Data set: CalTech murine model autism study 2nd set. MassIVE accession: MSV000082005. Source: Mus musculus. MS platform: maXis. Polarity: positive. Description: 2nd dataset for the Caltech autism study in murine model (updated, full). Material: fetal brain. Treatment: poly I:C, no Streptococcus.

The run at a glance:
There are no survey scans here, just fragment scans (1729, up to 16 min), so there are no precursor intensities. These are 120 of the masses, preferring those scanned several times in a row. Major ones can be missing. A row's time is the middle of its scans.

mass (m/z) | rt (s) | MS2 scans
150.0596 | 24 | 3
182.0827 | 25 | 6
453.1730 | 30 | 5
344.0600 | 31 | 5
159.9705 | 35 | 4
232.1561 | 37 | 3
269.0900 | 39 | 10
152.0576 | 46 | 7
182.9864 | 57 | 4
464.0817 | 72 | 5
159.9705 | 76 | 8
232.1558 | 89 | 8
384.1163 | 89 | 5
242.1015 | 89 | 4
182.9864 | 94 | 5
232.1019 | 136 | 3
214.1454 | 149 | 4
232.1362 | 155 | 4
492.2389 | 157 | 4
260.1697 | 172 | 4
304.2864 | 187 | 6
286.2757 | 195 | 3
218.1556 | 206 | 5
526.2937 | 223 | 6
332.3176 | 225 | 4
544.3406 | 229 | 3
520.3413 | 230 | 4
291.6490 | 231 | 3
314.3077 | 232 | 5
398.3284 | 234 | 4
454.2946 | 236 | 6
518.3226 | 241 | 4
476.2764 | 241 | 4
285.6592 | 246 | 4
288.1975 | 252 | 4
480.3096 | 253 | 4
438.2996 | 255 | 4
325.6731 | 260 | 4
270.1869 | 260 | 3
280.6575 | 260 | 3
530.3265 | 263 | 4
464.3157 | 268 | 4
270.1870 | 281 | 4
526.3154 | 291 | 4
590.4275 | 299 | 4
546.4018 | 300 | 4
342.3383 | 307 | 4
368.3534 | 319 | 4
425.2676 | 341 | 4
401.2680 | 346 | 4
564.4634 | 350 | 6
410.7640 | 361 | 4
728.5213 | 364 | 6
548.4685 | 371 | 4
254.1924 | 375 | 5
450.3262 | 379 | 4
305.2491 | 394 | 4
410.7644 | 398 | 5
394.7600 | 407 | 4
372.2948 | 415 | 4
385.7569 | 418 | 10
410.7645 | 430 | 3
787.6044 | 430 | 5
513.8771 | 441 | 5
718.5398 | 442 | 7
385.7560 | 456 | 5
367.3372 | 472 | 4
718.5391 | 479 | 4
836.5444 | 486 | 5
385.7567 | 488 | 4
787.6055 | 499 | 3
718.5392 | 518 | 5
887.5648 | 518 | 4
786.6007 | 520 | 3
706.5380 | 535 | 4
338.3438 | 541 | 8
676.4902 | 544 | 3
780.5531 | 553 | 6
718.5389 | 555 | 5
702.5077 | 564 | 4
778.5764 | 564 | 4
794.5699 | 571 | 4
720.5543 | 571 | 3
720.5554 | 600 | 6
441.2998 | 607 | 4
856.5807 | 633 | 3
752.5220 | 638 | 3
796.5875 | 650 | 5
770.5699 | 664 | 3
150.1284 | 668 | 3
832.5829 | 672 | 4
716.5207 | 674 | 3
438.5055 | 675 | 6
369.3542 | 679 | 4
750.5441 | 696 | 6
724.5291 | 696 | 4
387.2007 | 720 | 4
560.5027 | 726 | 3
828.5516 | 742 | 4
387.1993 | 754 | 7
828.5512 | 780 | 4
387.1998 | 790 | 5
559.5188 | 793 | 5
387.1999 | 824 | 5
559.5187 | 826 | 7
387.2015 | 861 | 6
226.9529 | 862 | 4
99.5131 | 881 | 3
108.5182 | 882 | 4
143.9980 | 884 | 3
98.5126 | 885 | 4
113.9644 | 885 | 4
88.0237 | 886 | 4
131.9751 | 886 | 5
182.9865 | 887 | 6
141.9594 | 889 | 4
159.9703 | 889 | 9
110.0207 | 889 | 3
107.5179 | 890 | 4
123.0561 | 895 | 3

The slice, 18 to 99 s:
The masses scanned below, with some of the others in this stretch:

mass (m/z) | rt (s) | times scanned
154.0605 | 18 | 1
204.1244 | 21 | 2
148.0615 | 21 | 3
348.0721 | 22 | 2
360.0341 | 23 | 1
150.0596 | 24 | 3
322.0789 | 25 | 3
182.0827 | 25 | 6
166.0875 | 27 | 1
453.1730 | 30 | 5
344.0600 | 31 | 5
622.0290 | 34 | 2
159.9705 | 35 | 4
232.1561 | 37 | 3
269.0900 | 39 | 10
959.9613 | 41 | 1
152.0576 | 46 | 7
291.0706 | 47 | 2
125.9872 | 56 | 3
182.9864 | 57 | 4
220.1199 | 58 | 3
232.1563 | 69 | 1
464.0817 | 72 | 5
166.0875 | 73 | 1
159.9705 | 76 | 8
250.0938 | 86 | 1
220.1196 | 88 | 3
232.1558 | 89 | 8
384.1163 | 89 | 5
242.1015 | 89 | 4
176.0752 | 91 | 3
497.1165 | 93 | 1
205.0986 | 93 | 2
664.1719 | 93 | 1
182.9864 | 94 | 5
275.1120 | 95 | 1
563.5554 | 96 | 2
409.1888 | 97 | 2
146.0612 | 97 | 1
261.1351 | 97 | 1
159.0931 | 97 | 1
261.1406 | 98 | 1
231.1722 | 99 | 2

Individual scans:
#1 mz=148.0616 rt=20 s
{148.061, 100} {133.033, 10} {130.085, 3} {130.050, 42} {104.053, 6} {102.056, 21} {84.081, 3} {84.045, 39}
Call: glutamic acid, NC(CCC(=O)O)C(=O)O; C5H9NO4, [M+H]+. No standard was run. (p = 0.95). Class: Carboxylic acids and derivatives.
Annotated peaks: 84.045: C4H6NO+ (CH2O2 + H2O lost); 102.056: C4H8NO2+ (CH2O2 lost); 130.050: C5H8NO3+ (H2O lost); 148.061: precursor
Chance of each structure for C5H9NO4 [M+H]+: glutamic acid, NC(CCC(=O)O)C(=O)O (0.95); none of these (0.05)

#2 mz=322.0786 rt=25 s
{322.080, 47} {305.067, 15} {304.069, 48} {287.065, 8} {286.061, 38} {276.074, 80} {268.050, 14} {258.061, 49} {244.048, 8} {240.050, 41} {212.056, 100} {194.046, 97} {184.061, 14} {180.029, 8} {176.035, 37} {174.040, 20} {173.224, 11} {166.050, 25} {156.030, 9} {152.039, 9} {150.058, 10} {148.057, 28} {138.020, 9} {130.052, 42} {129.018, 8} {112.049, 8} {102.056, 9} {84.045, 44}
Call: Likely formula C11H15NO10 ([M+H]+, ion C11H16NO10+). (p = 0.95). Class: Carboxylic acids and derivatives.
Annotated peaks: 84.045: C4H6NO+; 102.056: C4H8NO2+; 129.018: C5H5O4+; 130.052: C5H8NO3+; 138.020: C6H4NO3+; 156.030: C6H6NO4+; 166.050: C8H8NO3+; 174.040: C6H8NO5+; 176.035: C9H6NO3+; 180.029: C8H6NO4+; 184.061: C8H10NO4+; 194.046: C9H8NO4+; 212.056: C9H10NO5+; 240.050: C10H10NO6+; 244.048: C9H10NO7+ (C2H6O3 lost); 258.061: C10H12NO7+ (CH2O2 + H2O lost); 276.074: C10H14NO8+ (CH2O2 lost); 304.069: C11H14NO9+ (H2O lost); 322.080: precursor
Chance of each structure for C11H15NO10 [M+H]+: O=C(O)CCC(NC(=O)CC(O)(CC(=O)O)C(=O)O)C(=O)O (0.37); O=C(O)CCC(NC(=O)C(O)(CC(=O)O)CC(=O)O)C(=O)O (0.11); NC(CCC(=O)O)C(=O)OC(CC(=O)O)(CC(=O)O)C(=O)O (0.06); none of these (0.46)

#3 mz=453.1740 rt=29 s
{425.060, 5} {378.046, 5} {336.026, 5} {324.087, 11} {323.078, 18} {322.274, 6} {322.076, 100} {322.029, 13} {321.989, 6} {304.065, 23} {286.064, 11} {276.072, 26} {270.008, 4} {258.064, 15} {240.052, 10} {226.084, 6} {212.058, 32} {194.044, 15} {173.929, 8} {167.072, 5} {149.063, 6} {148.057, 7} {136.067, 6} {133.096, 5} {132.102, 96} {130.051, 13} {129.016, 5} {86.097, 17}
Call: Fragments with one fitting formula: 130.051 C5H8NO3+, 86.097 C5H12N+. Commonly read as 86.097 (leucine or isoleucine immonium), though other structures fit.

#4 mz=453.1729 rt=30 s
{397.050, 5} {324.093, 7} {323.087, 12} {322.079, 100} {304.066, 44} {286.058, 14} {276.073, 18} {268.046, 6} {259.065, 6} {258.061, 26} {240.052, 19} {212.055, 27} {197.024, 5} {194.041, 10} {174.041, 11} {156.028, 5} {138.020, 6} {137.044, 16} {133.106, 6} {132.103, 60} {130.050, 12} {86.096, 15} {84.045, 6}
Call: Fragments with one fitting formula: 86.096 C5H12N+, 84.045 C4H6NO+. Commonly read as 86.096 (leucine or isoleucine immonium), though other structures fit.

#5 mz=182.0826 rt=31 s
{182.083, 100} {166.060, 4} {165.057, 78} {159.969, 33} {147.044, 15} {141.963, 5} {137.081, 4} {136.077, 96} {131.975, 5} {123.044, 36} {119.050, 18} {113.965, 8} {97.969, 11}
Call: Neutral losses: NH3 to 165.057, CH2O2 to 136.077. Candidate ion formulas, none certain: C9H12NO3+, score 0.85. The first would be C9H11NO3 as [M+H]+. Assuming C9H12NO3+: peaks explained: 165.057 C9H9O3+, 147.044 C9H7O2+, 136.077 C8H10NO+, 123.044 C7H7O2+, 119.050 C8H7O+.

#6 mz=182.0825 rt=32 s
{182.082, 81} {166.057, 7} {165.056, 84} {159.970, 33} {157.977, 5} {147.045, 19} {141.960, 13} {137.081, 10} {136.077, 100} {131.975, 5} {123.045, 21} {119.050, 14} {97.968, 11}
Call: Neutral losses: NH3 to 165.056, H2O + NH3 to 147.045, CH2O2 to 136.077.

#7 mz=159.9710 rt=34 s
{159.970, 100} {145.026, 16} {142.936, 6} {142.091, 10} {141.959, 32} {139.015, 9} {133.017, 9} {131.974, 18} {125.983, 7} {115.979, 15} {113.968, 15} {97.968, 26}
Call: Likely inorganic or metal-containing ion. (p = 0.80)

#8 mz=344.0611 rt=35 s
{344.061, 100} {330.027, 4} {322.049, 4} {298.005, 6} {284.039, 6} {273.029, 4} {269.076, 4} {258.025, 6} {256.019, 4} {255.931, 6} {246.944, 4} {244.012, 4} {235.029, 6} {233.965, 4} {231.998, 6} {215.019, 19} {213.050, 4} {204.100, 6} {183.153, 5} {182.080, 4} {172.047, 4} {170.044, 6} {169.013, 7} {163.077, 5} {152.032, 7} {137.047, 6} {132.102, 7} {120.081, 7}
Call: Neutral losses: C2H4O2 to 284.039, C5H7NO3 to 215.019. Candidate ion formulas, none certain: C11H15NNaO10+, score 0.12.

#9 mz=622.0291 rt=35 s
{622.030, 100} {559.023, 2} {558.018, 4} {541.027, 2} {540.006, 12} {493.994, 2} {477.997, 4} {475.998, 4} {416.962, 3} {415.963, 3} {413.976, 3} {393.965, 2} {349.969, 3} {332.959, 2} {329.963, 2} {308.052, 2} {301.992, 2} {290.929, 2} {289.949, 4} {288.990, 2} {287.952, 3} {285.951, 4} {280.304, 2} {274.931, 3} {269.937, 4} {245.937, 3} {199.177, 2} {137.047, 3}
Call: Neutral losses: CH2O2 + H2O to 558.018.

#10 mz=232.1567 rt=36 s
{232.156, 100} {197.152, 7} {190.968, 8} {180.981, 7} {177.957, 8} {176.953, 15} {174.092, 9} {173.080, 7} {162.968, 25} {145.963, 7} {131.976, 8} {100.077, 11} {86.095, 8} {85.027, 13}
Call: Ion formula C11H22NO4+; adduct and structure open. A better scan would help confirm this.

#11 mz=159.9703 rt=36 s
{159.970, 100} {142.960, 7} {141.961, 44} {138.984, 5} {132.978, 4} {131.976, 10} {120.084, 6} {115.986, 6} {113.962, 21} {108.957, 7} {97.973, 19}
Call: Likely inorganic or metal-containing ion. (p = 0.80)

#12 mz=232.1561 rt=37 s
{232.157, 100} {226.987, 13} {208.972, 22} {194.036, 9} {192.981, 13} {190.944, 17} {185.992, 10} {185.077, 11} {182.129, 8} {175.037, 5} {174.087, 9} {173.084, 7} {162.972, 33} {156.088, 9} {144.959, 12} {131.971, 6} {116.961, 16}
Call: Ion formula probably C11H22NO4+. A better scan would help confirm this. Some main peaks are unassigned, so the spectrum may be mixed.

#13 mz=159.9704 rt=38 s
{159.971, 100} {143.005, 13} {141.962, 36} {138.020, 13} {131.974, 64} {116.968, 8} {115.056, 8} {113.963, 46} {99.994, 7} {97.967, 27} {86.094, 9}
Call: Likely inorganic or metal-containing ion. (p = 0.80)

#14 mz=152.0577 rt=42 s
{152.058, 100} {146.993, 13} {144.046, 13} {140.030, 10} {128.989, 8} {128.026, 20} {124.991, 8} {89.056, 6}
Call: Ion formula C5H6N5O+; adduct and structure open. A better scan would help confirm this.

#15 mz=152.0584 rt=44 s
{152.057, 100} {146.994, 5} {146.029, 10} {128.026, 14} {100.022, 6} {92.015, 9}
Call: Ion formula probably C5H6N5O+. A better scan would help confirm this.

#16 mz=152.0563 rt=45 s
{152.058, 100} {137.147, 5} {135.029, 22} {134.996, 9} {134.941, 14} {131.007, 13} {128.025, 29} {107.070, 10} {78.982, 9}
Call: Ion formula probably C5H6N5O+. A better scan would help confirm this.

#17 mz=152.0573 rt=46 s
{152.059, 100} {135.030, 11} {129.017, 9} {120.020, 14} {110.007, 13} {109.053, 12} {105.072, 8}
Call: Ion formula C5H6N5O+; adduct and structure open.

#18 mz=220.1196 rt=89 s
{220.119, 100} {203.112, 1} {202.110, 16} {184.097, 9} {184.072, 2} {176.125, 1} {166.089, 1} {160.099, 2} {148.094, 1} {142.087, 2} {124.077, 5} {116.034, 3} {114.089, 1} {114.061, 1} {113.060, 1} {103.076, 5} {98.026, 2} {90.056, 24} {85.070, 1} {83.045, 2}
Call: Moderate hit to pantothenic acid, CC(C)(CO)C(O)C(=O)NCCC(=O)O; C9H17NO5 as [M+H]+. The formula is firmer than the structure.
Annotated peaks: 90.056: C3H8NO2+; 103.076: C5H11O2+; 116.034: C4H6NO3+; 124.077: C7H10NO+; 142.087: C7H12NO2+ (C2H6O3 lost); 160.099: C7H14NO3+ (C2H4O2 lost); 184.097: C9H14NO3+ (2 H2O lost); 202.110: C9H16NO4+ (H2O lost); 220.119: precursor

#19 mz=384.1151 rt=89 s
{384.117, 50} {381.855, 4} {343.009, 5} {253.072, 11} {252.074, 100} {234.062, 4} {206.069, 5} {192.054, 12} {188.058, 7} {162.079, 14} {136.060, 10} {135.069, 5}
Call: Formula C14H17N5O8, ion [M+H]+. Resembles S-N6-succinyladenosine (O=C(O)CC(Nc1ncnc2c1ncn2C1OC(CO)C(O)C1O)C(=O)O) but not peak for peak; possibly an isomer.
Annotated peaks: 136.060: C4H10NO4+; 162.079: C7H8N5+; 206.069: C8H8N5O2+; 252.074: C9H10N5O4+; 384.117: precursor

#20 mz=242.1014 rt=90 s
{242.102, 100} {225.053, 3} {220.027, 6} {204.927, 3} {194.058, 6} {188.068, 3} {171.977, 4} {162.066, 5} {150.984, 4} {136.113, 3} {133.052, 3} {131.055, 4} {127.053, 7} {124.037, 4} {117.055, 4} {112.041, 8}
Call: Elutes with scan 18, and the two masses fit one molecule, C9H17NO5, as [M+H]+ there and [M+Na]+ here. Likely pantothenic acid, CC(C)(CO)C(O)C(=O)NCCC(=O)O (C9H17NO5, [M+Na]+). (p = 0.87). Class: Organooxygen compounds. This ion alone may not settle the call.
Annotated peaks: 112.041: C5H6NO2+; 117.055: C5H9O3+; 124.037: C4H7NNaO2+; 242.102: precursor

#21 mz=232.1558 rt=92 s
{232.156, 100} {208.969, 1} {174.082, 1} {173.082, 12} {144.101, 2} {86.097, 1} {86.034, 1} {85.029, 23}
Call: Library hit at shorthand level: CAR 4:0 | C11H21NO4 | [M+H]+.
Annotated peaks: 85.029: C4H5O2+; 173.082: C8H13O4+ (C3H9N lost); 232.156: precursor

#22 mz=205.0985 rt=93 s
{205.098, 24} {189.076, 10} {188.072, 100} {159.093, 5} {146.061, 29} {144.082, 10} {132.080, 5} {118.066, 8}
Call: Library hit: Tryptophan; C11H12N2O2; [M+H]+; NC(Cc1c[nH]c2ccccc12)C(=O)O. Could also be O=C(O)CNCc1c[nH]c2ccccc12. Compound class: Organoheterocyclic compounds > Indoles and derivatives.
Annotated peaks: 118.066: C8H8N+ (C3H5NO2 lost); 132.080: C9H10N+ (C2H3NO2 lost); 144.082: C10H10N+ (CH3NO2 lost); 146.061: C9H8NO+ (C2H5NO lost); 159.093: C10H11N2+ (CH2O2 lost); 188.072: C11H10NO2+ (NH3 lost); 205.098: precursor

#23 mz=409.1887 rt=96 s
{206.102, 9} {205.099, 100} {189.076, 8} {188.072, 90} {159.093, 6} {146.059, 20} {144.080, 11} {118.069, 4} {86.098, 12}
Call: Comes out with scan 22, and together they fit one molecule, C11H12N2O2, as [M+H]+ there and [2M+H]+ here. So this ion is probably C22H25N4O4+.
Annotated peaks: 86.098: C5H12N+; 159.093: C10H11N2+; 188.072: C11H10NO2+; 205.099: C11H13N2O2+

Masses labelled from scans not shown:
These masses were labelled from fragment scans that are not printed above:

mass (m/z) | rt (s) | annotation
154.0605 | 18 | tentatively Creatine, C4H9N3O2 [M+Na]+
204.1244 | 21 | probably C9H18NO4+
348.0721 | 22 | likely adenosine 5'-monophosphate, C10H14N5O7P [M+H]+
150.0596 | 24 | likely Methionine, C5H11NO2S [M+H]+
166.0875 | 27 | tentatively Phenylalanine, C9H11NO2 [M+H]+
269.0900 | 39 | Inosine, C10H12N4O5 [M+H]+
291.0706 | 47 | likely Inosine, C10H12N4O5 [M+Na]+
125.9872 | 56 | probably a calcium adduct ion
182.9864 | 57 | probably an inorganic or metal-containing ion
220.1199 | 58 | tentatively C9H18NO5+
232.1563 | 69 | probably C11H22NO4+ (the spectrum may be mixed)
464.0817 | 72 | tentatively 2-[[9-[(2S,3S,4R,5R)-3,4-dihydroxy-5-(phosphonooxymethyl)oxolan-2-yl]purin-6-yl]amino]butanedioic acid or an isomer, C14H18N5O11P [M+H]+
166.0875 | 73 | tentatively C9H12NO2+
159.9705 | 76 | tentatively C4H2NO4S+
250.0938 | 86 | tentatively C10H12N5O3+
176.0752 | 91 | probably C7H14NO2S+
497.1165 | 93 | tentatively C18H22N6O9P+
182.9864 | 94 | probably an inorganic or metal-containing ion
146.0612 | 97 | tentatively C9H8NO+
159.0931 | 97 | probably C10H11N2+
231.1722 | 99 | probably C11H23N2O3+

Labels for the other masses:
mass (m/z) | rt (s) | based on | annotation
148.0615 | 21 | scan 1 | glutamic acid, C5H9NO4 [M+H]+
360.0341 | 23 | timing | probably [M+K]+ of the molecule that gives 322.0789 (C11H15NO10)
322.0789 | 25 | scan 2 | probably C11H15NO10 [M+H]+
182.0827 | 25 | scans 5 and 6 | unassigned
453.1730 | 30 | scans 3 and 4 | unassigned
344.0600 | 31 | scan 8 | unassigned
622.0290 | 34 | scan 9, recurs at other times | unassigned (perhaps background, or a peak's tail)
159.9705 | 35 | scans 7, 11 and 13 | probably an inorganic or metal-containing ion
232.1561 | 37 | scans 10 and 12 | probably C11H22NO4+
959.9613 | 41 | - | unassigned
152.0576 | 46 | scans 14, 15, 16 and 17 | probably C5H6N5O+
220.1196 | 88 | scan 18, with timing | probably [M+H]+ of the molecule that gives 242.1015 (likely pantothenic acid)
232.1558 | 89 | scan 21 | putatively CAR 4:0, C11H21NO4 [M+H]+
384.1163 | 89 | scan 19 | tentatively S-N6-succinyladenosine or an isomer, C14H17N5O8 [M+H]+
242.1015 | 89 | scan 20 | likely pantothenic acid, C9H17NO5 [M+Na]+
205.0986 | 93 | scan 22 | putatively Tryptophan or an isomer, C11H12N2O2 [M+H]+
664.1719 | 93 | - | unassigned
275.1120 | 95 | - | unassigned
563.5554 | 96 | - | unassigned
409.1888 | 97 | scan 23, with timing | probably [2M+H]+ of the molecule that gives 205.0986 (putatively Tryptophan or an isomer)
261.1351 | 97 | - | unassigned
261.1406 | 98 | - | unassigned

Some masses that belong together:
- At 25 s, 2 masses probably come from one molecule, C11H15NO10: 322.0789 [M+H]+ and 360.0341 [M+K]+.
- At 89 s, 2 masses probably come from one molecule, likely pantothenic acid (C9H17NO5): 242.1015 [M+Na]+ and 220.1196 [M+H]+.
- At 93 s, 2 masses probably come from one molecule, putatively Tryptophan or an isomer (C11H12N2O2): 205.0986 [M+H]+ and 409.1888 [2M+H]+.